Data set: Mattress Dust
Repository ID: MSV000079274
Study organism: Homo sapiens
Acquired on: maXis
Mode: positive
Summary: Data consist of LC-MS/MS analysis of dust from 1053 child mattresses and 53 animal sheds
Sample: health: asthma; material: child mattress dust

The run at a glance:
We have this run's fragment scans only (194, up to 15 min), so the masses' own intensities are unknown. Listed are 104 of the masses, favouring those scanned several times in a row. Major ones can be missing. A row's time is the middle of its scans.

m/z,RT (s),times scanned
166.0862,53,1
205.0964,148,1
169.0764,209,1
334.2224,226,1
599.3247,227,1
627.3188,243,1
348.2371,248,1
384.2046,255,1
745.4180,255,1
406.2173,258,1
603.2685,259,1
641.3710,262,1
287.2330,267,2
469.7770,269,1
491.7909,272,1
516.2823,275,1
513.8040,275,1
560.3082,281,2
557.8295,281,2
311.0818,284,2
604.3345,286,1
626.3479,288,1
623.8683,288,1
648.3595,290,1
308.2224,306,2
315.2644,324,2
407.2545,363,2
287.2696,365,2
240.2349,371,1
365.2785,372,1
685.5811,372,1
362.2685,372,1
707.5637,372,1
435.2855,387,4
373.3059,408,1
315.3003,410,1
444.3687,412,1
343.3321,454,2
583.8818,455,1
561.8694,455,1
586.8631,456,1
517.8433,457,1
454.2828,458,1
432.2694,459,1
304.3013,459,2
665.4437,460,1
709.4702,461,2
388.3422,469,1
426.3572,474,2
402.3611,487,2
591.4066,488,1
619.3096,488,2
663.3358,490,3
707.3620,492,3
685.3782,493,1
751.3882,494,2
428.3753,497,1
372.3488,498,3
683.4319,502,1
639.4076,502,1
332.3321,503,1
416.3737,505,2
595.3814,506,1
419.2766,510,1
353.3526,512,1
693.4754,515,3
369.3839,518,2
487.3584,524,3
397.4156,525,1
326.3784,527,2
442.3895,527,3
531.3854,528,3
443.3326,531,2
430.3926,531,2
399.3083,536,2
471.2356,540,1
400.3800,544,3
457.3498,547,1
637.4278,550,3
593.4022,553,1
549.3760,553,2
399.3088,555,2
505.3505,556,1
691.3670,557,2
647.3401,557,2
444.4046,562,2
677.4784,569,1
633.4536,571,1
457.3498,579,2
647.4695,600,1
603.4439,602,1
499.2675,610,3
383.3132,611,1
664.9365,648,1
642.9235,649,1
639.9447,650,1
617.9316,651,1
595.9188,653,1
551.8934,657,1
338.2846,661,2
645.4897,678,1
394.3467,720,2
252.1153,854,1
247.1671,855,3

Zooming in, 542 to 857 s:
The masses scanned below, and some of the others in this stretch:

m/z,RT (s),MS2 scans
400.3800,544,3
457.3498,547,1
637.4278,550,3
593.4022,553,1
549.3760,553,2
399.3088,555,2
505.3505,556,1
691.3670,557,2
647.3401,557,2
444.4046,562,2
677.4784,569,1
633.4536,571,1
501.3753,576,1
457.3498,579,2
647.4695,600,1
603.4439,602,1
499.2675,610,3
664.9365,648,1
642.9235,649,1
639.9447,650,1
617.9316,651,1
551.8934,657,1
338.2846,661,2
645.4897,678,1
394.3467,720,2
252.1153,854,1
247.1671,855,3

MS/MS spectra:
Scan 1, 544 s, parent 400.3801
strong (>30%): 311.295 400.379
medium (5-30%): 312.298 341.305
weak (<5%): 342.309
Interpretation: Likely formula C24H50NO3 ([M]+, ion C24H50NO3+). Estimated probability 0.81.
Peak assignments:
400.379 precursor
341.305 C21H41O3+ (C3H9N lost)
311.295 C20H39O2+ (C4H11NO lost)

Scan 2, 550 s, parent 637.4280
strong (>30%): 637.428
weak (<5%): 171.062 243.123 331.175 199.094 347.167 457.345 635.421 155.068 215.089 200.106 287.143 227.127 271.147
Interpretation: Ion formula probably C34H62NaO9+. Estimated probability 0.58.
Candidates for C34H62O9 [M+Na]+, with the chance of each:
CCCCc1ccc(OCCOCCOCCOCCOCCOCCOCCOCCO)c(CCCC)c1CCCC: 13%
CC(C)(C)c1ccc(OCCOCCOCCOCCOCCOCCOCCOCCO)c(C(C)(C)C)c1C(C)(C)C: 7%
not listed: 80%
Peak assignments:
199.094 C8H16NaO4+
171.062 C6H12NaO4+

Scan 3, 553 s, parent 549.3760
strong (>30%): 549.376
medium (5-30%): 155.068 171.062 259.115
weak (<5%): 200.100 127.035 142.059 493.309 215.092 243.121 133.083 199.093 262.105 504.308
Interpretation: Precursor loses C4H8 to 493.309. Fragments with one fitting formula: 142.059 C5H8N3O2+.

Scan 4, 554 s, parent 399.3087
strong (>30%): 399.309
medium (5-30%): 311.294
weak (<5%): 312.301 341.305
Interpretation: [M+Na]+ of C21H44O5; a weak lead is 2-[2-[2-(2-tridecan-7-yloxyethoxy)ethoxy]ethoxy]ethanol, CCCCCCC(CCCCCC)OCCOCCOCCOCCO or something close to it. Estimated probability 0.52. Likely class: Organooxygen compounds. This ion alone may not settle the call.
Peak assignments:
399.309 precursor
341.305 C21H41O3+
311.294 C20H39O2+

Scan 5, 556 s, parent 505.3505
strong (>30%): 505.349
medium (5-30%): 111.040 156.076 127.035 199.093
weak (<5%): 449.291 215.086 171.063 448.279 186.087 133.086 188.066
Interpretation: Likely formula C28H50O6 ([M+Na]+, ion C28H50NaO6+). Estimated probability 0.73.
Peak assignments:
505.349 precursor
449.291 C24H42NaO6+ (C4H8 lost)
199.093 C8H16NaO4+
111.040 C4H8NaO2+

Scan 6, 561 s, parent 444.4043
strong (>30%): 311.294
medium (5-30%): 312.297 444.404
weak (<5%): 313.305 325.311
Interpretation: Ion formula probably C26H54NO4+. Estimated probability 0.68.
Candidates for C26H54NO4 [M]+, with the chance of each:
CCCCCCCCCCCCCCCCCC(=O)OCC[N+](C)(C)CCOCCO (in silico): 11%
not listed: 89%
Peak assignments:
444.404 precursor
311.294 C20H39O2+

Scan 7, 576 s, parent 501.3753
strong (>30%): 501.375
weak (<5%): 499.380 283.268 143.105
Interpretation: Ion formula C26H54NaO7+; adduct and structure open. This ion alone may not settle the call.

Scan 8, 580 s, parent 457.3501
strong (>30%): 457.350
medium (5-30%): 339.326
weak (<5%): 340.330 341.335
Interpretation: Likely formula C24H50O6 ([M+Na]+, ion C24H50NaO6+). This ion alone may not settle the call. Estimated probability 0.86.
Peak assignments:
457.350 precursor
339.326 C22H43O2+

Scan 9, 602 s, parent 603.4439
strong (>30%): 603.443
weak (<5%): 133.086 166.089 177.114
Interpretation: Ion formula probably C31H64NaO9+. This scan alone may not settle the call.

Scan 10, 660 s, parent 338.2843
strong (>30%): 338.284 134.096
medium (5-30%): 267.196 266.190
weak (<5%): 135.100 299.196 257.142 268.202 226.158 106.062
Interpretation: Likely CC(C)(C)CC(C)(C)c1ccc(Nc2ccc(C(C)(C)C)cc2)cc1 (C24H35N, [M+H]+). Estimated probability 0.75. Likely class: Benzene and substituted derivatives.
Candidates for C24H35N [M+H]+, with the chance of each:
CC(C)(C)CC(C)(C)c1ccc(Nc2ccc(C(C)(C)C)cc2)cc1: 75%
not listed: 25%
Peak assignments:
338.284 precursor
266.190 C19H24N+ (*C(C)(C)c1ccc(Nc2ccc(C(C)(C)C)cc2)cc1)
226.158 C16H20N+ (*c1ccc(Nc2ccc(C(C)(C)C)cc2)cc1)
134.096 C9H12N+

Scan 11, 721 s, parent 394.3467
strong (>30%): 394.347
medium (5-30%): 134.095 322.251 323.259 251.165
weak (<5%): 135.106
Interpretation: Likely DODPA, CC(C)(C)CC(C)(C)c1ccc(Nc2ccc(C(C)(C)CC(C)(C)C)cc2)cc1 (C28H43N, [M+H]+). Estimated probability 0.80. Likely class: Benzene and substituted derivatives.
Candidates for C28H43N [M+H]+, with the chance of each:
DODPA, CC(C)(C)CC(C)(C)c1ccc(Nc2ccc(C(C)(C)CC(C)(C)C)cc2)cc1: 80%
CCC(C)CC(C)(C)c1ccc(Nc2ccc(C(C)(C)CC(C)(C)C)cc2)cc1: 10%
not listed: 10%
Peak assignments:
394.347 precursor
322.251 C23H32N+ (*C(C)(C)c1ccc(Nc2ccc(C(C)(C)CC(C)(C)C)cc2)cc1)
134.095 C9H12N+

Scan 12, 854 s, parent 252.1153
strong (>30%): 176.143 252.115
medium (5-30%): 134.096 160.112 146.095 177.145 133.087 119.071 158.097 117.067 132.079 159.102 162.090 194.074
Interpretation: Formula candidates: C14H19ClNO+ 0.44; C12H18N3OS+ 0.09.

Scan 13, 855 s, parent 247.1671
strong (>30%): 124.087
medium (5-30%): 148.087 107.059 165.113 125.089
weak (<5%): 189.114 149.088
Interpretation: Ion formula probably C12H19N6+. Estimated probability 0.74.
Peak assignments:
165.113 C8H13N4+ (C4H6N2 lost)
148.087 C8H10N3+ (C4H9N3 lost)
124.087 C6H10N3+
107.059 C6H7N2+

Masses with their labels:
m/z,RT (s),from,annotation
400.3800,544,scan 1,probably C24H50NO3 [M]+
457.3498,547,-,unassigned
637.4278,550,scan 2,tentatively C34H62NaO9+
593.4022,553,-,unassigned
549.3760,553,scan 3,unassigned
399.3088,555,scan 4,"tentatively 2-[2-[2-(2-tridecan-7-yloxyethoxy)ethoxy]ethoxy]ethanol or an isomer, C21H44O5 [M+Na]+, usually a lab contaminant"
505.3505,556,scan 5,probably C28H50O6 [M+Na]+
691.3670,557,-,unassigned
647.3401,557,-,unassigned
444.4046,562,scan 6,tentatively C26H54NO4+
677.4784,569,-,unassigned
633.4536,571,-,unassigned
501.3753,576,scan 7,probably C26H54NaO7+
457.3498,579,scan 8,probably C24H50O6 [M+Na]+
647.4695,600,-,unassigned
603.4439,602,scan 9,tentatively C31H64NaO9+
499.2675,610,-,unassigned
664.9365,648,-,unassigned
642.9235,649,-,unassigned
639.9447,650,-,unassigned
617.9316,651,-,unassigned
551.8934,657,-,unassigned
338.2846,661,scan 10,"likely CC(C)(C)CC(C)(C)c1ccc(Nc2ccc(C(C)(C)C)cc2)cc1, C24H35N [M+H]+, usually a lab contaminant"
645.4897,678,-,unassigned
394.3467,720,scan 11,"likely DODPA, C28H43N [M+H]+, usually a lab contaminant"
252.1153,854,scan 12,unassigned
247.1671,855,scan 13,tentatively C12H19N6+